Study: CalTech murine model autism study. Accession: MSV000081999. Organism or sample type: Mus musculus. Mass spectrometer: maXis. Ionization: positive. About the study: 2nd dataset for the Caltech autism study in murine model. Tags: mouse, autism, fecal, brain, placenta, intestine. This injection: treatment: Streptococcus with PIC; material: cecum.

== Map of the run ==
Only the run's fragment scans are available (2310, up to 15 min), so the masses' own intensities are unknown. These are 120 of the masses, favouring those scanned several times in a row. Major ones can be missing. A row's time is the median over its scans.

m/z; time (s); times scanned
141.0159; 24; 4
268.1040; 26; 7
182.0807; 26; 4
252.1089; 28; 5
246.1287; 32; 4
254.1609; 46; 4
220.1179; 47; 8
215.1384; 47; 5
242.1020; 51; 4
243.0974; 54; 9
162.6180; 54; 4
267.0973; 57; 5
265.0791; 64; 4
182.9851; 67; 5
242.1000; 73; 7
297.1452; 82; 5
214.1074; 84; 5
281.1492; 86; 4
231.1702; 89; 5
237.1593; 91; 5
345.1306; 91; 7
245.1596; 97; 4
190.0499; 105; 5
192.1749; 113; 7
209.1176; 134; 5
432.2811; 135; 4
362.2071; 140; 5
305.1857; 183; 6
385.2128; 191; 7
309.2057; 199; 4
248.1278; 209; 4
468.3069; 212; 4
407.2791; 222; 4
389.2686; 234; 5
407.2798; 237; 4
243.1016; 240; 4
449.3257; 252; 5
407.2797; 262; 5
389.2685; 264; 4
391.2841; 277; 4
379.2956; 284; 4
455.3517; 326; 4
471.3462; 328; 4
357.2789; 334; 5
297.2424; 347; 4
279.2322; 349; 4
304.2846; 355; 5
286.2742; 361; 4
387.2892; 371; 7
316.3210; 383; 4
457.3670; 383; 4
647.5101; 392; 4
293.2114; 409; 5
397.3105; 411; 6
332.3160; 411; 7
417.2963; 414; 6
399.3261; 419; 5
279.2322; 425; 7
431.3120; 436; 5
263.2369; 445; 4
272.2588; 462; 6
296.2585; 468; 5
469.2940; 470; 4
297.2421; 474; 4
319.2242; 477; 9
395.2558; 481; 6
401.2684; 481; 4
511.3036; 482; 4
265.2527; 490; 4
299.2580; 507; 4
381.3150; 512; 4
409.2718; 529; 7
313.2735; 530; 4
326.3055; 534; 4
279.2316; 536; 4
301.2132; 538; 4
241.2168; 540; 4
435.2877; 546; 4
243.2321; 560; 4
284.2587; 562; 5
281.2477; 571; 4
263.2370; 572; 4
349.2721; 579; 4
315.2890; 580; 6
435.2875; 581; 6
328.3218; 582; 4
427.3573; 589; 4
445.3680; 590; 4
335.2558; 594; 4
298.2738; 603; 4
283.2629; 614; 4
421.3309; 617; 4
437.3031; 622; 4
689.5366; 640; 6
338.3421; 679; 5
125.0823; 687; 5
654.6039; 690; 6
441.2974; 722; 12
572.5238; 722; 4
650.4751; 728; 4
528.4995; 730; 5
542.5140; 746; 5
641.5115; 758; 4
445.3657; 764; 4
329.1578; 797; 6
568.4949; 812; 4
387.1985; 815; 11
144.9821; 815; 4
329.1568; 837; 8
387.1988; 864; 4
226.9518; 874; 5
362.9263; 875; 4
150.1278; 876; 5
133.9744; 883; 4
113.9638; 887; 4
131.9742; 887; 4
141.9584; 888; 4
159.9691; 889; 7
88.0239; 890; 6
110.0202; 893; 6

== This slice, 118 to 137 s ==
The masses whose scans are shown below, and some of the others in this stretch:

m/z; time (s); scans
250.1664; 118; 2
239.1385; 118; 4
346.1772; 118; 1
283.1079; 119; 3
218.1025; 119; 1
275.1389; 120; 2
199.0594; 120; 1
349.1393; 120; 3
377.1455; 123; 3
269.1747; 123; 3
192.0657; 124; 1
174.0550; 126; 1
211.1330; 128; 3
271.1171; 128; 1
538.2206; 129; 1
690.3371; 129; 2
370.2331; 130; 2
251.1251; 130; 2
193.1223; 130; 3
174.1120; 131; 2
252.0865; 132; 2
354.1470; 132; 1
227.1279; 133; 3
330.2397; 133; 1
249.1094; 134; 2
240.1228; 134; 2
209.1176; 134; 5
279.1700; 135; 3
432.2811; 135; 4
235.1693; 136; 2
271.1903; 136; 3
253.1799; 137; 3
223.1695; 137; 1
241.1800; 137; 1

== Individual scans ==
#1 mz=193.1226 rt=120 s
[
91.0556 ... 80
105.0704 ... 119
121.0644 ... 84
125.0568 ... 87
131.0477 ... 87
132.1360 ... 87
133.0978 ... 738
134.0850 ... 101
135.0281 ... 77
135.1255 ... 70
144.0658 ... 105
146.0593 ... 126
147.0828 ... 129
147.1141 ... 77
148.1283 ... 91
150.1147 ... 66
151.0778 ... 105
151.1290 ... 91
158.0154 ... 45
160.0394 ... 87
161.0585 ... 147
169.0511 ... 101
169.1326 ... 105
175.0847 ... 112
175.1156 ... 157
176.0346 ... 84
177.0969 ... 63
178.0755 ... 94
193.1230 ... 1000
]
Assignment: Best ion formula, uncertain: C12H17O2+.

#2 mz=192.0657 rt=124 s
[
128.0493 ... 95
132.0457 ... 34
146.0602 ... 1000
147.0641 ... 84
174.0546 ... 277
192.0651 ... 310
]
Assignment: Neutral losses: H2O to 174.0546, CH2O2 to 146.0602. Likely (2-oxo-2,3-dihydro-1H-indol-3-yl)acetic acid, O=C(O)CC1C(O)=Nc2ccccc21 (C10H9NO3, [M+H]+).
Ranked candidates for C10H9NO3 [M+H]+: 0.78 (2-oxo-2,3-dihydro-1H-indol-3-yl)acetic acid, O=C(O)CC1C(O)=Nc2ccccc21 | 0.03 4-hydroxy-1,2-dihydroquinoline-2-carboxylic acid, O=C(O)C1C=C(O)c2ccccc2N1 | 0.19 other

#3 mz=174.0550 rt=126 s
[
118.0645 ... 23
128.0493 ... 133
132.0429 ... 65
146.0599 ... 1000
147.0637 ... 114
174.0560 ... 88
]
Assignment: Comes out with scan 2, and the two masses fit one molecule, C10H9NO3, as [M+H]+ there and [M+H-H2O]+ here. So this ion is probably C10H8NO2+.

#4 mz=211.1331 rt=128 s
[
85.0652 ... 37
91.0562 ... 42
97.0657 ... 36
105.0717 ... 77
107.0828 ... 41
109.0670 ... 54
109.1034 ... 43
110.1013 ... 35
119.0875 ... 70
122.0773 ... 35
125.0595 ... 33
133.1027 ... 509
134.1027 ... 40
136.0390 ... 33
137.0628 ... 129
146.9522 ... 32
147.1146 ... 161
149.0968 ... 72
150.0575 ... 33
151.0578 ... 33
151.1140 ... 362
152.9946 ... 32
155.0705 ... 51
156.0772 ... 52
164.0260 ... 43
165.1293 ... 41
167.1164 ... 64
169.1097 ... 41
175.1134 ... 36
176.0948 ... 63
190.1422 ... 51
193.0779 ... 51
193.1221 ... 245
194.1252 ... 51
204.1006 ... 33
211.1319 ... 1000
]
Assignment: Neutral losses: H2O to 193.1221, C4H8 to 155.0705. Composition C12H19O3+; not identified further. A better scan would help confirm this.

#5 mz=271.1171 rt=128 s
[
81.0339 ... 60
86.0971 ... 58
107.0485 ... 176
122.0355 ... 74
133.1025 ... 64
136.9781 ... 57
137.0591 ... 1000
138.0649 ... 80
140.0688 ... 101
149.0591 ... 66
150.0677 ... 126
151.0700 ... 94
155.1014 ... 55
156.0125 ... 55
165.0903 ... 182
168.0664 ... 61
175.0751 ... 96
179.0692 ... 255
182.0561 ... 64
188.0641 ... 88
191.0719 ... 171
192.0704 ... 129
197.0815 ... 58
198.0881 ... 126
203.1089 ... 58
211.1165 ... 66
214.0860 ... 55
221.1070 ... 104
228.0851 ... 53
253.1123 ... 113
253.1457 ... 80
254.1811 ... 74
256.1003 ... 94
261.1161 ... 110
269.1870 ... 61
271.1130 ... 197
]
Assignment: Best ion formula, uncertain: C13H19O6+.

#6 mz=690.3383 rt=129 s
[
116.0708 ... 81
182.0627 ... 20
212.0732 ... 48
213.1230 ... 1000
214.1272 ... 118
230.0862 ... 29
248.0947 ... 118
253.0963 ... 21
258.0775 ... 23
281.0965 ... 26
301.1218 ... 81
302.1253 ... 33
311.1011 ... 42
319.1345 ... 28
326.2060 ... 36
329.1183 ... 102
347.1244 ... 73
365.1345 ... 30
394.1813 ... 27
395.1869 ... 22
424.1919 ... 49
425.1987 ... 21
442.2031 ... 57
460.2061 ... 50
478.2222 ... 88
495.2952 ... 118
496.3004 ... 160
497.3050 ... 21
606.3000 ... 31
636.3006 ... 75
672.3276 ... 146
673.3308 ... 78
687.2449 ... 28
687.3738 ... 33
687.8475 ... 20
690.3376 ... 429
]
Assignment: Neutral losses: H2O to 672.3276. Small ions: 116.0708 C5H10NO2+. Ranked ion formulas (unconfirmed): C39H46F2N3O6+, score 0.34.

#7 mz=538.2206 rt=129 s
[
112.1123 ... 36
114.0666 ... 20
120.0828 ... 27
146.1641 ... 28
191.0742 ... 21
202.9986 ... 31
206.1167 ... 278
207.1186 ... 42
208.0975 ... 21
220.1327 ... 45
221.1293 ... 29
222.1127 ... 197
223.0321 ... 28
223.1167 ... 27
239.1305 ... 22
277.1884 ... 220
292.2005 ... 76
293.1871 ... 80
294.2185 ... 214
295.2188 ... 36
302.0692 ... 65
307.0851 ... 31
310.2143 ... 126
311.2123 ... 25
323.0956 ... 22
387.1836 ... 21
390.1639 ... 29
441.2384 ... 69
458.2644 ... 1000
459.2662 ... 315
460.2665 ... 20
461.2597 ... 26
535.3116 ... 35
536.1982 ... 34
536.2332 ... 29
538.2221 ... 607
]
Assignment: Neutral losses: SO3 to 458.2644. C25H36N3O8S+; most likely C25H35N3O8S as [M+H]+. No structure assigned.

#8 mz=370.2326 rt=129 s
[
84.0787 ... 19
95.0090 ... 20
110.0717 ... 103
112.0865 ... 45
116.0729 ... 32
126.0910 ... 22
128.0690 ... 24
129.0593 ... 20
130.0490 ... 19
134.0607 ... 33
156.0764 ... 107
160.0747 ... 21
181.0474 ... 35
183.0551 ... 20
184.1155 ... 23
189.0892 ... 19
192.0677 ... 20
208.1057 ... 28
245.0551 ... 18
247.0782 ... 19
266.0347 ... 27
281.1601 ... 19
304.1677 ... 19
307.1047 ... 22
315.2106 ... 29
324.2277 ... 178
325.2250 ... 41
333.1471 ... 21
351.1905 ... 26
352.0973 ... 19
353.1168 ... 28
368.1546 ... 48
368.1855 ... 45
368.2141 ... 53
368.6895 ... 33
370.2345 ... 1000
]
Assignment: Neutral losses: CH2O2 to 324.2277. Ranked ion formulas (unconfirmed): C18H32N3O5+, score 0.37.

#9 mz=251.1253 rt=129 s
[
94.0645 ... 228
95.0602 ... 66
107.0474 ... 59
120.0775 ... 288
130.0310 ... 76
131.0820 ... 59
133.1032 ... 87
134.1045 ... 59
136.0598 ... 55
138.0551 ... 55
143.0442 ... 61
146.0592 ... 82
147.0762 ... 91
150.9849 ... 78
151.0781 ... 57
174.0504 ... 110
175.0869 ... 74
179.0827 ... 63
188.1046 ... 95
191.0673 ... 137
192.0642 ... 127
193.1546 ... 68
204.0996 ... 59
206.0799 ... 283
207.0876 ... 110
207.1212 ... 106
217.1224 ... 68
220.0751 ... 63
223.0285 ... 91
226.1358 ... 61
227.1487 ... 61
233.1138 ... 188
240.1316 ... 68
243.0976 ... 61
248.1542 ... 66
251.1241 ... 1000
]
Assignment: Neutral losses: H2O to 233.1138. Best ion formula, uncertain: C12H20NaO4+. This ion alone may not settle the call.

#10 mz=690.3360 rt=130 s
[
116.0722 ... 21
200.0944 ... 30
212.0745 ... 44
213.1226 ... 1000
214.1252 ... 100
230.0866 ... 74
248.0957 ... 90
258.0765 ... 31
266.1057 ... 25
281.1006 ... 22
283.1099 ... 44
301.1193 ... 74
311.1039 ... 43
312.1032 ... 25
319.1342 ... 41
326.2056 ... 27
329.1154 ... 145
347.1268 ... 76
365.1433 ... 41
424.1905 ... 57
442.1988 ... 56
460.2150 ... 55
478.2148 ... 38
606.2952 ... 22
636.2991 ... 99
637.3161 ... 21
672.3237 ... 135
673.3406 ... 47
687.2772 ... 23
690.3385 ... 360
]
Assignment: Ion C37H43F3N7O3+; neutral C37H42F3N7O3, RDBE 19; structure open.

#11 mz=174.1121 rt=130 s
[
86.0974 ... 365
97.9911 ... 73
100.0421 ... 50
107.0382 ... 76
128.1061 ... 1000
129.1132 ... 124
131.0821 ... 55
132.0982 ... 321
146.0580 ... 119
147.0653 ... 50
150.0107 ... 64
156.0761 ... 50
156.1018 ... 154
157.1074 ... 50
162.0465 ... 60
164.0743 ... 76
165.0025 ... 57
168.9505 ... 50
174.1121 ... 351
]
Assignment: Neutral losses: H2O to 156.1018, CH2O2 to 128.1061. [M+H]+ of C8H15NO3; a weak lead is N-acetyl-l-leucine, CC(=O)NC(CC(C)C)C(=O)O or something close to it. A better scan would help confirm this.

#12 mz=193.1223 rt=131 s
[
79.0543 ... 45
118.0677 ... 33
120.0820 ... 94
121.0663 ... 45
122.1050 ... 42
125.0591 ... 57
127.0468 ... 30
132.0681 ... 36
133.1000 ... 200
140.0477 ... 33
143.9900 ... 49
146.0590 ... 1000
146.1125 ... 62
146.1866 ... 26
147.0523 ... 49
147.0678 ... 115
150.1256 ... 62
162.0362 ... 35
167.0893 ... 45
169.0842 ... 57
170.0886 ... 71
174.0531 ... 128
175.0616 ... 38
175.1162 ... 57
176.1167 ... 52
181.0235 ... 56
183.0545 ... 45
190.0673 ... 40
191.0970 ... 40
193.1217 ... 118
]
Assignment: Best ion formula, uncertain: C12H17O2+. Much of the strong signal is not assigned to this ion.

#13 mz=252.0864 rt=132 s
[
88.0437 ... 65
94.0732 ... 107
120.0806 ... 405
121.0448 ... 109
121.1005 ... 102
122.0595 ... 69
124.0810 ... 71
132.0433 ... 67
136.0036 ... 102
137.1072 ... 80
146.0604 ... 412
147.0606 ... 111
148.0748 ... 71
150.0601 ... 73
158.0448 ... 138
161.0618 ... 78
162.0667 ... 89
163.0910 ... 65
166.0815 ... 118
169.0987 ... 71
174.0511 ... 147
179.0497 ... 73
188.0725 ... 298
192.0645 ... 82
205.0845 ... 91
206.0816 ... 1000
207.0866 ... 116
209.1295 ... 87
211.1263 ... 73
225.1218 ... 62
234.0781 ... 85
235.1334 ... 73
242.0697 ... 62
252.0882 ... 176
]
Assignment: C12H14NO5+; most likely C12H13NO5 as [M+H]+. No structure assigned.

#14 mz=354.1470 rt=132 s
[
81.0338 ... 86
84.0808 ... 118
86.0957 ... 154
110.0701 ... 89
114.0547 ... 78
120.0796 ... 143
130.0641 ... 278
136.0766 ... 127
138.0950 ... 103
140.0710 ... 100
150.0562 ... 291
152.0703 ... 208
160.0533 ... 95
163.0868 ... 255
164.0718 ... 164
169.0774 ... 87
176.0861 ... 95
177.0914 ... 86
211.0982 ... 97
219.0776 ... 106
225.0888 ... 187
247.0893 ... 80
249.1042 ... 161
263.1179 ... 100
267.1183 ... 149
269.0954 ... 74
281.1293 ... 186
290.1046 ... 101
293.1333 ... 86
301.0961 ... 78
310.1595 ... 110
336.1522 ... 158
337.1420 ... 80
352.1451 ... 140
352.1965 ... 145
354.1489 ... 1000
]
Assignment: Neutral losses: CO2 to 310.1595. Small ions: 136.0766 C8H10NO+, 114.0547 C5H8NO2+, 86.0957 C5H12N+, 84.0808 C5H10N+.

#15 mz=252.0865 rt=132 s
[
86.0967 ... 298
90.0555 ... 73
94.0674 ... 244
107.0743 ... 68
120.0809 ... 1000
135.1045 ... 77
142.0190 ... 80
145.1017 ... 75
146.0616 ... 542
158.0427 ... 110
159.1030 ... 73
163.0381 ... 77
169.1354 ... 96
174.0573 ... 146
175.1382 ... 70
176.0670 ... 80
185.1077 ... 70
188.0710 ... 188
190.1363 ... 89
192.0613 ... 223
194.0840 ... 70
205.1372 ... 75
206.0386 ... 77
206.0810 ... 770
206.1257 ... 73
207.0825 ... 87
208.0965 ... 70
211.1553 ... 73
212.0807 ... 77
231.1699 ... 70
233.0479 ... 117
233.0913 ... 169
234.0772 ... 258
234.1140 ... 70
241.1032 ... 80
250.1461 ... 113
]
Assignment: Neutral losses: H2O to 234.0772, CH2O2 to 206.0810, CH2O2 + H2O to 188.0710. C12H14NO5+; most likely C12H13NO5 as [M+H]+. No structure assigned.
Ranked candidates for C12H13NO5 [M+H]+: 0.29 n-carboxyacetyl-d-phenylalanine, O=C(O)CC(=O)NC(Cc1ccccc1)C(=O)O | 0.03 2-[(2-methoxy-2-oxoacetyl)amino]-3-phenylpropanoic acid, COC(=O)C(=O)NC(Cc1ccccc1)C(=O)O (in silico) | 0.68 other

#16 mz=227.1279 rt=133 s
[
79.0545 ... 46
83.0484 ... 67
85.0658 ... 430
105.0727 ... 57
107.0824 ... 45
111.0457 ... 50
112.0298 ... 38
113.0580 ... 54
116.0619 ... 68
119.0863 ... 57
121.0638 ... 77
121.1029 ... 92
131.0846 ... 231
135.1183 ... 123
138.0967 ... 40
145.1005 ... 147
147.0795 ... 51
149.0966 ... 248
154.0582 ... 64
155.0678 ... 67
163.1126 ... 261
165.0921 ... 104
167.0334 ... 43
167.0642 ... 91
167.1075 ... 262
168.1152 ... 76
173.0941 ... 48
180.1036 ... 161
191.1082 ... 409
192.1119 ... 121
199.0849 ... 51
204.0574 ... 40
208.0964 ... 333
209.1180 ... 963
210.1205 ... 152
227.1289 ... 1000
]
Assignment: Neutral losses: H2O to 209.1180, 2 H2O to 191.1082, C2H4O2 to 167.1075, CH2O2 + H2O to 163.1126. [M+H]+ of C12H18O4; a weak lead is 12-hydroxyjasmonic acid, O=C(O)CC1CCC(=O)C1CC=CCCO or something close to it.
Ranked candidates for C12H18O4 [M+H]+: 0.45 12-hydroxyjasmonic acid, O=C(O)CC1CCC(=O)C1CC=CCCO | 0.03 4'-hydroxyjasmonic acid, CC(O)C=CCC1C(=O)CCC1CC(=O)O | 0.52 other

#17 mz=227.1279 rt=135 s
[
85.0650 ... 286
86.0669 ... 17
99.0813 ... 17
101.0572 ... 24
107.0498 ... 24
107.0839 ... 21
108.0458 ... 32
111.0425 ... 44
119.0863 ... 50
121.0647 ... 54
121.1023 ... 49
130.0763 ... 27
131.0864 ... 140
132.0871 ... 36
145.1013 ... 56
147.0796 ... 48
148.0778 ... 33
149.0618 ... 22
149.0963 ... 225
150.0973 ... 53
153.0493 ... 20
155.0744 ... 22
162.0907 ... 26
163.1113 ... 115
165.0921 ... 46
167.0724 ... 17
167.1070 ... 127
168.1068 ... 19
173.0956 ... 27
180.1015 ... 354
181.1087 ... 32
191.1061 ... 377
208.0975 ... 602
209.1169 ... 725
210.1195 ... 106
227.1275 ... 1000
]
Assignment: Neutral losses: H2O to 209.1169, 2 H2O to 191.1061, C2H4O2 to 167.1070, CH2O2 + H2O to 163.1113. C12H19O4+; most likely C12H18O4 as [M+H]+. No structure assigned.
Ranked candidates for C12H18O4 [M+H]+: 0.10 12-hydroxyjasmonic acid, O=C(O)CC1CCC(=O)C1CC=CCCO | 0.90 other

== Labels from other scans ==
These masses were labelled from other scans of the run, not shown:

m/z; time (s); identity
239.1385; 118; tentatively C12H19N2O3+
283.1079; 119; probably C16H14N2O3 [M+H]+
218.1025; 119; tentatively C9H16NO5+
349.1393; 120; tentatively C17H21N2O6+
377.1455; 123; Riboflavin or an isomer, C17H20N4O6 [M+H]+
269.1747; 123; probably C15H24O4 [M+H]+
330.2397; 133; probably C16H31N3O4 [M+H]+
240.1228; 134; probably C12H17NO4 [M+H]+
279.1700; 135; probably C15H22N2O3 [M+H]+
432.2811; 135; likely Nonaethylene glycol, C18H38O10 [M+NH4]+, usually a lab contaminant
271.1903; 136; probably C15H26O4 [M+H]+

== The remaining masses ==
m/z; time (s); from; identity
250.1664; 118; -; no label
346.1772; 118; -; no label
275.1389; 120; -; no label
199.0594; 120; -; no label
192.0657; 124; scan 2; likely (2-oxo-2,3-dihydro-1H-indol-3-yl)acetic acid, C10H9NO3 [M+H]+
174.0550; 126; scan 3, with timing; probably [M+H-H2O]+ of the molecule that gives 192.0657 (likely (2-oxo-2,3-dihydro-1H-indol-3-yl)acetic acid)
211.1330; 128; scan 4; probably C12H19O3+
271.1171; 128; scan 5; tentatively C13H19O6+
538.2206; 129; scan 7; probably C25H35N3O8S [M+H]+
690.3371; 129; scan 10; C37H43F3N7O3+
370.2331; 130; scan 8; no label
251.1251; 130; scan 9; tentatively C12H20NaO4+
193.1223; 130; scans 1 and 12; tentatively C12H17O2+
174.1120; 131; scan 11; tentatively N-acetyl-l-leucine or an isomer, C8H15NO3 [M+H]+
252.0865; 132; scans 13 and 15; probably C12H13NO5 [M+H]+
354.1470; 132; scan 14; no label
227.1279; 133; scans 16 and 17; tentatively 12-hydroxyjasmonic acid or an isomer, C12H18O4 [M+H]+
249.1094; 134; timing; probably [M+Na]+ of the molecule that gives 227.1279 (tentatively 12-hydroxyjasmonic acid or an isomer)
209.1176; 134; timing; probably [M+H-H2O]+ of the molecule that gives 227.1279 (tentatively 12-hydroxyjasmonic acid or an isomer)
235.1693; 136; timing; probably [M+H-2H2O]+ of the molecule that gives 271.1903 (C15H26O4)
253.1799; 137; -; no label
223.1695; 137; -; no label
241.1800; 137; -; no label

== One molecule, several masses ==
- At 124 s, 2 masses probably come from one molecule, likely (2-oxo-2,3-dihydro-1H-indol-3-yl)acetic acid (C10H9NO3): 192.0657 [M+H]+ and 174.0550 [M+H-H2O]+.
- At 133 s, 3 masses probably come from one molecule, tentatively 12-hydroxyjasmonic acid or an isomer (C12H18O4): 227.1279 [M+H]+, 249.1094 [M+Na]+ and 209.1176 [M+H-H2O]+.
- At 136 s, 2 masses probably come from one molecule, C15H26O4: 271.1903 [M+H]+ and 235.1693 [M+H-2H2O]+.